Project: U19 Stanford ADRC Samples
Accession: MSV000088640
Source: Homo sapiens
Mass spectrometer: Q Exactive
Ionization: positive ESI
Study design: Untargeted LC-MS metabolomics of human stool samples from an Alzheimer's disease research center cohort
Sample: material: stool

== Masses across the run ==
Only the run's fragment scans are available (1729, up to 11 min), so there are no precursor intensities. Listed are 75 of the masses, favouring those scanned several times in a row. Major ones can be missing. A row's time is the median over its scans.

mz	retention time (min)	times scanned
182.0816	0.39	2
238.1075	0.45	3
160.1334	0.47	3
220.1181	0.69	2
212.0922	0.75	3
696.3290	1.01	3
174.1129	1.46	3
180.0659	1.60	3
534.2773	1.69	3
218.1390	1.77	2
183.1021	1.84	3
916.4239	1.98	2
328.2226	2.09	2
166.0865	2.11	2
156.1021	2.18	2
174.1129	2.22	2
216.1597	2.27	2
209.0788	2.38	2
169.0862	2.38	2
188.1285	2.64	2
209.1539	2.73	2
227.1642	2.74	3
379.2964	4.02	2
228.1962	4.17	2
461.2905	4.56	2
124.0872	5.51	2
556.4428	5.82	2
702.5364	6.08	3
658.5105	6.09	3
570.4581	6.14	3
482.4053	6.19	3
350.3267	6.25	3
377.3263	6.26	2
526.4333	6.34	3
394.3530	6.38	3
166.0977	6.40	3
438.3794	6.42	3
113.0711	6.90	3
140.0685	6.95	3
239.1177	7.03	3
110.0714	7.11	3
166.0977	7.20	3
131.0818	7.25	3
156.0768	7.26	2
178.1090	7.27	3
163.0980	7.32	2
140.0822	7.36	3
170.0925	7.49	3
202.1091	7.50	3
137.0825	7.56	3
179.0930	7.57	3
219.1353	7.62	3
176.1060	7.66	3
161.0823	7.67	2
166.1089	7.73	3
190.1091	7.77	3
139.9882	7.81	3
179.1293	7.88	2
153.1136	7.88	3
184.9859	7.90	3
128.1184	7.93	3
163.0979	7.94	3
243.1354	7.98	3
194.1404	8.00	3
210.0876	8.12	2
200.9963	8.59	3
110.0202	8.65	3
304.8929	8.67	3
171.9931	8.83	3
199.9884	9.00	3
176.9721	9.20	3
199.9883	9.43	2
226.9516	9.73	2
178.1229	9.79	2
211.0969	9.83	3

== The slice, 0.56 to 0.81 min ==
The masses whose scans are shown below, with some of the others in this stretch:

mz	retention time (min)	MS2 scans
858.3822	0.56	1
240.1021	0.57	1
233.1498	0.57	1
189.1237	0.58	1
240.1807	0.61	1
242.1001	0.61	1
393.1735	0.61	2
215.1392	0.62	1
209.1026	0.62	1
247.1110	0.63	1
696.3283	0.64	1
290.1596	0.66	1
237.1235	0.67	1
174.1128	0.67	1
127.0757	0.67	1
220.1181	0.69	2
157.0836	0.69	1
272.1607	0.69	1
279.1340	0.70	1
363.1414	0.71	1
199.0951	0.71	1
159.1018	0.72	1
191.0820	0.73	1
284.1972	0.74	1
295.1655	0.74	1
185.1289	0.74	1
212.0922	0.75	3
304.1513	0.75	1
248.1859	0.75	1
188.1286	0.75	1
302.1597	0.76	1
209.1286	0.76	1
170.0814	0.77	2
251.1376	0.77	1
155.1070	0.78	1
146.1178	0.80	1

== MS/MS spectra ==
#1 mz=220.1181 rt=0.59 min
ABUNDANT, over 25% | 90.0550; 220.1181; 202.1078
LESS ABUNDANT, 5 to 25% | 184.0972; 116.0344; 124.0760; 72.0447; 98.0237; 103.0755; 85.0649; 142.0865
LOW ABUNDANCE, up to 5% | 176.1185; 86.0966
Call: Neutral formula C9H17NO5 ([M+H]+); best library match pantothenic acid, SMILES CC(C)(CO)C(O)C(=O)NCCC(=O)O. Regioisomers cannot be ruled out by MS2. Belongs to Organooxygen compounds.
Peaks:
220.1181 precursor
202.1078 C9H16NO4+ loss of H2O
184.0972 C9H14NO3+ loss of 2 H2O
142.0865 C7H12NO2+ loss of C2H6O3
124.0760 C7H10NO+
116.0344 C4H6NO3+ (piece *C(=O)NCCC(=O)O)
103.0755 C5H11O2+ (piece *C(O)C(C)(C)CO)
98.0237 C4H4NO2+
90.0550 C3H8NO2+
86.0966 C5H12N+
85.0649 C5H9O+
72.0447 C3H6NO+

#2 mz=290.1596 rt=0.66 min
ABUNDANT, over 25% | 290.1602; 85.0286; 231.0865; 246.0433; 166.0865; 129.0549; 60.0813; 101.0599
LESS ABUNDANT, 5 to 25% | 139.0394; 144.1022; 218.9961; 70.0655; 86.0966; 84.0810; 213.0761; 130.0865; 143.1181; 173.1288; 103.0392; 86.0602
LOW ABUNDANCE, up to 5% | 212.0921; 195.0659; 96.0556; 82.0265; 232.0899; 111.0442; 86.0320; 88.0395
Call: [M+H]+ of CAR 6:1;O2, C13H23NO6 (rule-based lipid annotation).
Peaks:
290.1602 precursor
231.0865 C10H15O6+ loss of C3H9N
213.0761 C10H13O5+
212.0921 C10H14NO4+
195.0659 C10H11O4+
144.1022 C7H14NO2+
139.0394 C7H7O3+
130.0865 C6H12NO2+
129.0549 C6H9O3+
111.0442 C6H7O2+
103.0392 C4H7O3+
101.0599 C5H9O2+
88.0395 C3H6NO2+
86.0966 C5H12N+
86.0602 C4H8NO+
85.0286 C4H5O2+
84.0810 C5H10N+
70.0655 C4H8N+
60.0813 C3H10N+

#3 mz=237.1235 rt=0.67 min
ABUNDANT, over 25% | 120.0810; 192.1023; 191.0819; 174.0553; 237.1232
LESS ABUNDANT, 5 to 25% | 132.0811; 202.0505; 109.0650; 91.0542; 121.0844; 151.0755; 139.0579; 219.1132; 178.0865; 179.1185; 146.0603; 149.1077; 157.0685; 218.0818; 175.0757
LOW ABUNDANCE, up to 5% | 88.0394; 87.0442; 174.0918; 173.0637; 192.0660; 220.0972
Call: Likely formula C12H16N2O3 ([M+H]+, ion C12H17N2O3+).
Peaks:
237.1232 precursor
220.0972 C12H14NO3+ loss of NH3
219.1132 C12H15N2O2+ loss of H2O
192.1023 C11H14NO2+ loss of CH3NO
192.0660 C10H10NO3+ loss of C2H7N
191.0819 C10H11N2O2+ loss of C2H6O
179.1185 C10H15N2O+ loss of C2H2O2
178.0865 C10H12NO2+ loss of C2H5NO
175.0757 C11H11O2+ loss of CH6N2O
174.0918 C11H12NO+ loss of CH5NO2
174.0553 C10H8NO2+
151.0755 C9H11O2+ loss of C3H6N2O
149.1077 C9H13N2+ loss of C3H4O3
146.0603 C9H8NO+ loss of C3H9NO2
132.0811 C9H10N+
120.0810 C8H10N+
109.0650 C7H9O+
91.0542 C7H7+
88.0394 C3H6NO2+
87.0442 C4H7O2+

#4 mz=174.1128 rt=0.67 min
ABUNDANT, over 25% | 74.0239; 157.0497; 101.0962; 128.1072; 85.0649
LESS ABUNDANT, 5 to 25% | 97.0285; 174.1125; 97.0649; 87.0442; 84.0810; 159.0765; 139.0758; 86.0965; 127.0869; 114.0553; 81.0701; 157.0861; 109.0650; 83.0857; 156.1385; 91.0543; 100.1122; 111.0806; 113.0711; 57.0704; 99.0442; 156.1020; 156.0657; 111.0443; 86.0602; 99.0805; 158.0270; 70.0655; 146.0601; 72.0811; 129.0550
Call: Likely formula C8H15NO3 ([M+H]+, ion C8H16NO3+). Class: Carboxylic acids and derivatives.
Peaks:
174.1125 precursor
157.0861 C8H13O3+ loss of NH3
156.1020 C8H14NO2+ loss of H2O
139.0758 C8H11O2+ loss of H2O + NH3
129.0550 C6H9O3+ loss of C2H7N
128.1072 C7H14NO+ loss of CH2O2
114.0553 C5H8NO2+ loss of C3H8O
111.0806 C7H11O+ loss of CH5NO2
111.0443 C6H7O2+
109.0650 C7H9O+
101.0962 C6H13O+ loss of C2H3NO2
100.1122 C6H14N+ loss of C2H2O3
99.0805 C6H11O+ loss of C2H5NO2
99.0442 C5H7O2+ loss of C3H9NO
97.0649 C6H9O+ loss of C2H7NO2
97.0285 C5H5O2+
91.0543 C7H7+
87.0442 C4H7O2+ loss of C4H9NO
86.0965 C5H12N+ loss of C3H4O3
86.0602 C4H8NO+ loss of C4H8O2
85.0649 C5H9O+ loss of C3H7NO2
84.0810 C5H10N+ loss of C3H6O3
83.0857 C6H11+ loss of C2H5NO3
81.0701 C6H9+ loss of C2H7NO3
74.0239 C2H4NO2+
72.0811 C4H10N+
70.0655 C4H8N+
57.0704 C4H9+

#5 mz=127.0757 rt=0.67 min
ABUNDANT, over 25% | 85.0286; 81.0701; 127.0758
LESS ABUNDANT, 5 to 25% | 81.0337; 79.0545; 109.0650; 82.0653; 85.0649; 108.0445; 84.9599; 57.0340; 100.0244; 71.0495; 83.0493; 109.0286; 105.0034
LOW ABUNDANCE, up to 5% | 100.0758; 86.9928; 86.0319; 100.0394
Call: Composition C7H11O2+; not identified further.
Peaks:
127.0758 precursor
109.0650 C7H9O+ loss of H2O
85.0649 C5H9O+ loss of C2H2O
85.0286 C4H5O2+ loss of C3H6
83.0493 C5H7O+ loss of C2H4O
81.0701 C6H9+ loss of CH2O2
81.0337 C5H5O+ loss of C2H6O
79.0545 C6H7+ loss of CH4O2
71.0495 C4H7O+ loss of C3H4O
57.0340 C3H5O+ loss of C4H6O

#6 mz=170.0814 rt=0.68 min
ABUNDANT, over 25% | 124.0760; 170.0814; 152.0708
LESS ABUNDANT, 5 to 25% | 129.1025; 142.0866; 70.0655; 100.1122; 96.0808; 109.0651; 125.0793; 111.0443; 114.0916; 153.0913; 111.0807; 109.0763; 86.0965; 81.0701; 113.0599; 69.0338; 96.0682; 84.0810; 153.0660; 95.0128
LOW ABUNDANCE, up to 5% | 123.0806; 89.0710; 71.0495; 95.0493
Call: Composition C8H12NO3+; not identified further.
Peaks:
170.0814 precursor
152.0708 C8H10NO2+ loss of H2O
142.0866 C7H12NO2+ loss of CO
124.0760 C7H10NO+ loss of CH2O2
114.0916 C6H12NO+ loss of C2O2
113.0599 C6H9O2+ loss of C2H3NO
111.0807 C7H11O+ loss of CHNO2
111.0443 C6H7O2+ loss of C2H5NO
109.0651 C7H9O+ loss of CH3NO2
96.0808 C6H10N+ loss of C2H2O3
95.0493 C6H7O+ loss of C2H5NO2
95.0128 C5H3O2+ loss of C3H9NO
86.0965 C5H12N+ loss of C3O3
84.0810 C5H10N+ loss of C3H2O3
81.0701 C6H9+ loss of C2H3NO3
71.0495 C4H7O+ loss of C4H5NO2
70.0655 C4H8N+
69.0338 C4H5O+

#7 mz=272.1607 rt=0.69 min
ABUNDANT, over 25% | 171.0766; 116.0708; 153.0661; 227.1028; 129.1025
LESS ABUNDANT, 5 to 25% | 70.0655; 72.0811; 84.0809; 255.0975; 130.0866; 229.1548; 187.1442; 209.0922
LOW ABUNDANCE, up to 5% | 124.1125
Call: Likely formula C12H21N3O4 ([M+H]+, ion C12H22N3O4+). Class: Carboxylic acids and derivatives.
Peaks:
229.1548 C11H21N2O3+ loss of HNCO
227.1028 C10H15N2O4+ loss of C2H7N
209.0922 C10H13N2O3+
187.1442 C9H19N2O2+ loss of C3H3NO2
171.0766 C7H11N2O3+
153.0661 C7H9N2O2+
130.0866 C6H12NO2+
129.1025 C6H13N2O+
124.1125 C8H14N+
116.0708 C5H10NO2+
84.0809 C5H10N+
72.0811 C4H10N+
70.0655 C4H8N+
Possible structures for C12H21N3O4 [M+H]+ (probability):
Gly-Val-Pro, CC(C)C(NC(=O)CN)C(=O)N1CCCC1C(=O)O 13%
CCC(C)C(NC(N)=O)C(=O)N1CCCC1C(=O)O (in silico) 4%
none of these 83%

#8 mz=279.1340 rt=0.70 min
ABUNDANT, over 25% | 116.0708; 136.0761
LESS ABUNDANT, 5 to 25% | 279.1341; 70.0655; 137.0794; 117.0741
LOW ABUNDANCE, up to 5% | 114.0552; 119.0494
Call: Putatively tyrosyl-proline (C14H18N2O4, [M+H]+): NC(Cc1ccc(O)cc1)C(=O)N1CCCC1C(=O)O. Class: Carboxylic acids and derivatives.
Peaks:
279.1341 precursor
136.0761 C8H10NO+ tyrosine immonium
119.0494 C8H7O+
116.0708 C5H10NO2+ (piece *N1CCCC1C(=O)O)
114.0552 C5H8NO2+ (piece *N1CCCC1C(=O)O)
70.0655 C4H8N+ pyrrolinium (proline/pyrrolidine immonium)

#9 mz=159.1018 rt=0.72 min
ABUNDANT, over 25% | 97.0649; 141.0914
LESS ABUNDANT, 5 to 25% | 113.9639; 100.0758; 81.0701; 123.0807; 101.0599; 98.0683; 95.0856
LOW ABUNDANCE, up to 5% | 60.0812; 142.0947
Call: Likely formula C8H14O3 ([M+H]+, ion C8H15O3+).
Peaks:
141.0914 C8H13O2+ loss of H2O
123.0807 C8H11O+ loss of 2 H2O
101.0599 C5H9O2+ loss of C3H6O
97.0649 C6H9O+ loss of C2H6O2
95.0856 C7H11+ loss of CH2O2 + H2O
81.0701 C6H9+ loss of C2H6O3

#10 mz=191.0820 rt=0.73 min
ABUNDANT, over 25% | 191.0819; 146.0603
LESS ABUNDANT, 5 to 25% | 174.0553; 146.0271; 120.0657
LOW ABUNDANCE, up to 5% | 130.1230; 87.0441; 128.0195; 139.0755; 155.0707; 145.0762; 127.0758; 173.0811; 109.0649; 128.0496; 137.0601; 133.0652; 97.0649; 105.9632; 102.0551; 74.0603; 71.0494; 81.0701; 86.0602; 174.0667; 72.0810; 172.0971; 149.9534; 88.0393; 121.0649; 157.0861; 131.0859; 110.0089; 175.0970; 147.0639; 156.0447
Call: Tentative composition C10H11N2O2+.
Peaks:
191.0819 precursor
174.0553 C10H8NO2+ loss of NH3
156.0447 C10H6NO+ loss of H2O + NH3
146.0603 C9H8NO+ loss of CH3NO
145.0762 C9H9N2+ loss of CH2O2
137.0601 C8H9O2+ loss of C2H2N2
133.0652 C9H9O+ loss of CH2N2O
128.0496 C9H6N+ loss of CH5NO2
121.0649 C8H9O+ loss of C2H2N2O
109.0649 C7H9O+ loss of C3H2N2O
102.0551 C4H8NO2+ loss of C6H3N
97.0649 C6H9O+ loss of C4H2N2O
88.0393 C3H6NO2+
87.0441 C4H7O2+
86.0602 C4H8NO+
81.0701 C6H9+
71.0494 C4H7O+

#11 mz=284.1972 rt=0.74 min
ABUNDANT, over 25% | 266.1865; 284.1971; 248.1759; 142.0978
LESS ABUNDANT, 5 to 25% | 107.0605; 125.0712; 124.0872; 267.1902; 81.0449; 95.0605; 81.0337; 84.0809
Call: Likely formula C14H25N3O3 ([M+H]+, ion C14H26N3O3+).
Peaks:
284.1971 precursor
266.1865 C14H24N3O2+ loss of H2O
248.1759 C14H22N3O+ loss of 2 H2O
142.0978 C6H12N3O+
125.0712 C6H9N2O+
124.0872 C6H10N3+
107.0605 C6H7N2+
95.0605 C5H7N2+
84.0809 C5H10N+
81.0449 C4H5N2+
81.0337 C5H5O+
Possible structures for C14H25N3O3 [M+H]+ (probability):
CCCCCC(O)CC(=O)NC(CO)Cc1cnc[nH]1 (in silico) 7%
CCC(O)CCCCC(=O)NC(CO)Cc1cnc[nH]1 (in silico) 3%
O=C(CCCCCCCO)NC(CO)Cc1cnc[nH]1 (in silico) 3%
none of these 87%

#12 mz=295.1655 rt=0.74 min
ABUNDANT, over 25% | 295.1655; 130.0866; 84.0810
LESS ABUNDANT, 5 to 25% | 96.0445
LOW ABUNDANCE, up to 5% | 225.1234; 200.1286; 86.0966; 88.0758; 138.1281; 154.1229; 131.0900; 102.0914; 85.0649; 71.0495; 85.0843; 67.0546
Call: Composition C15H23N2O4+; not identified further. Class: Carboxylic acids and derivatives.
Peaks:
295.1655 precursor
225.1234 C11H17N2O3+ loss of C4H6O
200.1286 C10H18NO3+ loss of C5H5NO
154.1229 C9H16NO+
138.1281 C9H16N+
130.0866 C6H12NO2+
102.0914 C5H12NO+
96.0445 C5H6NO+
88.0758 C4H10NO+
86.0966 C5H12N+
85.0649 C5H9O+
84.0810 C5H10N+
71.0495 C4H7O+
67.0546 C5H7+

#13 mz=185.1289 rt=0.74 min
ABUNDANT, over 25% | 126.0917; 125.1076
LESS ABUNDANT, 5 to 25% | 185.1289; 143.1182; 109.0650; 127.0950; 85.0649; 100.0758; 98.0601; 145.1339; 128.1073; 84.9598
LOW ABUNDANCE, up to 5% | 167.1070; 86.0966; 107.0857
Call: Composition C9H17N2O2+; not identified further.
Peaks:
185.1289 precursor
143.1182 C7H15N2O+ loss of C2H2O
128.1073 C7H14NO+ loss of C2H3NO
126.0917 C7H12NO+ loss of C2H5NO
125.1076 C7H13N2+ loss of C2H4O2
109.0650 C7H9O+ loss of C2H8N2O
107.0857 C8H11+ loss of CH6N2O2
100.0758 C5H10NO+ loss of C4H7NO
98.0601 C5H8NO+ loss of C4H9NO
86.0966 C5H12N+ loss of C4H5NO2
85.0649 C5H9O+

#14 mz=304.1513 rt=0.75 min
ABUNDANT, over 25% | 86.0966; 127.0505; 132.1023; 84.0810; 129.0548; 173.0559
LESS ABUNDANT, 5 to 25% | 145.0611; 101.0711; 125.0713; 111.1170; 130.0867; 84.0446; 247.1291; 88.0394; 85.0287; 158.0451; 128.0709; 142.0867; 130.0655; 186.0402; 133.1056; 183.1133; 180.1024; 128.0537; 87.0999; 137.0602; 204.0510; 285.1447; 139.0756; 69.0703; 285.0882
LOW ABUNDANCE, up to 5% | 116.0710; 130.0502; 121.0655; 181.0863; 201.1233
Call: Likely formula C12H21N3O6 ([M+H]+, ion C12H22N3O6+).
Peaks:
247.1291 C10H19N2O5+ loss of C2H3NO
204.0510 C7H10NO6+
201.1233 C9H17N2O3+
186.0402 C7H8NO5+
183.1133 C9H15N2O2+
181.0863 C10H13O3+
180.1024 C10H14NO2+
173.0559 C6H9N2O4+
158.0451 C6H8NO4+
145.0611 C5H9N2O3+
142.0867 C7H12NO2+
139.0756 C8H11O2+
137.0602 C8H9O2+
132.1023 C6H14NO2+
130.0867 C6H12NO2+
130.0655 C9H8N+
130.0502 C5H8NO3+
129.0548 C6H9O3+
128.0709 C6H10NO2+
127.0505 C5H7N2O2+
125.0713 C6H9N2O+
121.0655 C8H9O+
116.0710 C5H10NO2+
111.1170 C8H15+
101.0711 C4H9N2O+
88.0394 C3H6NO2+
86.0966 C5H12N+
85.0287 C4H5O2+
84.0810 C5H10N+
84.0446 C4H6NO+
69.0703 C5H9+
Possible structures for C12H21N3O6 [M+H]+ (probability):
Gly-Asp-Ile, CCC(C)C(NC(=O)C(CC(=O)O)NC(=O)CN)C(=O)O 14%
Gly-Asp-Leu, CC(C)CC(NC(=O)C(CC(=O)O)NC(=O)CN)C(=O)O 7%
Asp-Gly-Leu, CC(C)CC(NC(=O)CNC(=O)C(N)CC(=O)O)C(=O)O 4%
none of these 75%

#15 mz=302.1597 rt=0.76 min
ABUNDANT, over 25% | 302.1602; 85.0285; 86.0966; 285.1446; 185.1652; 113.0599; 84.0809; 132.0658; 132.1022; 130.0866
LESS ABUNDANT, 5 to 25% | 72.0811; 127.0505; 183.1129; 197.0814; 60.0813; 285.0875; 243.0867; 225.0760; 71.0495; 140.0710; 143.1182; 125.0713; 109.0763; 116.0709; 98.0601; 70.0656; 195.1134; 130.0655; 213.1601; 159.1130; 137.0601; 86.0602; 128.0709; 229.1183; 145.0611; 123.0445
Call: acylcarnitine; CAR 7:2;O2; C14H23NO6; [M+H]+.
Peaks:
302.1602 precursor
243.0867 C11H15O6+ loss of C3H9N
225.0760 C11H13O5+
197.0814 C10H13O4+
140.0710 C7H10NO2+
137.0601 C8H9O2+
132.1022 C6H14NO2+
132.0658 C5H10NO3+
130.0866 C6H12NO2+
130.0655 C9H8N+
128.0709 C6H10NO2+
123.0445 C7H7O2+
116.0709 C5H10NO2+
113.0599 C6H9O2+
98.0601 C5H8NO+
86.0966 C5H12N+
86.0602 C4H8NO+
85.0285 C4H5O2+
84.0809 C5H10N+
72.0811 C4H10N+
71.0495 C4H7O+
70.0656 C4H8N+
60.0813 C3H10N+

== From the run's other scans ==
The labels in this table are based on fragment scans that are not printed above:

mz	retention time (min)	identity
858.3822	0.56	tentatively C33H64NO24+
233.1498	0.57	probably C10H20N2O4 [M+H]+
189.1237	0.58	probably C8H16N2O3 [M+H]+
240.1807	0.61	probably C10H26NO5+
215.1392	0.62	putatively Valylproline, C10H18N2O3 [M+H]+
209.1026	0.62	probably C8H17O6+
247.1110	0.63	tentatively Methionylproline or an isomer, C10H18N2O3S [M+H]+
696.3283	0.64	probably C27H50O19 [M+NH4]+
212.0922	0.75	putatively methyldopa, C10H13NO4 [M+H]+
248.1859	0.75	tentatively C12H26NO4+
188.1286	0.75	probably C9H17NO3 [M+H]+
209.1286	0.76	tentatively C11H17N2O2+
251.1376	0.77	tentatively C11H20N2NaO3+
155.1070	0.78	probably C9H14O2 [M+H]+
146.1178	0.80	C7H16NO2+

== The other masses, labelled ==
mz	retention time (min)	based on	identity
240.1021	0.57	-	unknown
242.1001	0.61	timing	probably [M+Na]+ of the molecule that gives 220.1181 (putatively pantothenic acid)
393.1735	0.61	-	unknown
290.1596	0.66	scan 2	CAR 6:1;O2, C13H23NO6 [M+H]+
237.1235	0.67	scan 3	probably C12H16N2O3 [M+H]+
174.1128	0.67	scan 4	probably C8H15NO3 [M+H]+
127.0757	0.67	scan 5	C7H11O2+
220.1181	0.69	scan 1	putatively pantothenic acid, C9H17NO5 [M+H]+
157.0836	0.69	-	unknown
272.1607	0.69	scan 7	probably C12H21N3O4 [M+H]+
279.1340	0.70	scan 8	putatively tyrosyl-proline, C14H18N2O4 [M+H]+
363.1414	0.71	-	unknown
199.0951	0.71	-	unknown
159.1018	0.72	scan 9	probably C8H14O3 [M+H]+
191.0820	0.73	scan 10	tentatively C10H11N2O2+
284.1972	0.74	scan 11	probably C14H25N3O3 [M+H]+
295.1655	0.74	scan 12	C15H23N2O4+
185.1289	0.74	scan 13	C9H17N2O2+
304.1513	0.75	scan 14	probably C12H21N3O6 [M+H]+
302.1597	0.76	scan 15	CAR 7:2;O2, C14H23NO6 [M+H]+
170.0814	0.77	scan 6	C8H12NO3+

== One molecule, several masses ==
- At 0.69 min, 2 masses probably come from one molecule, putatively pantothenic acid (C9H17NO5): 220.1181 [M+H]+ and 242.1001 [M+Na]+.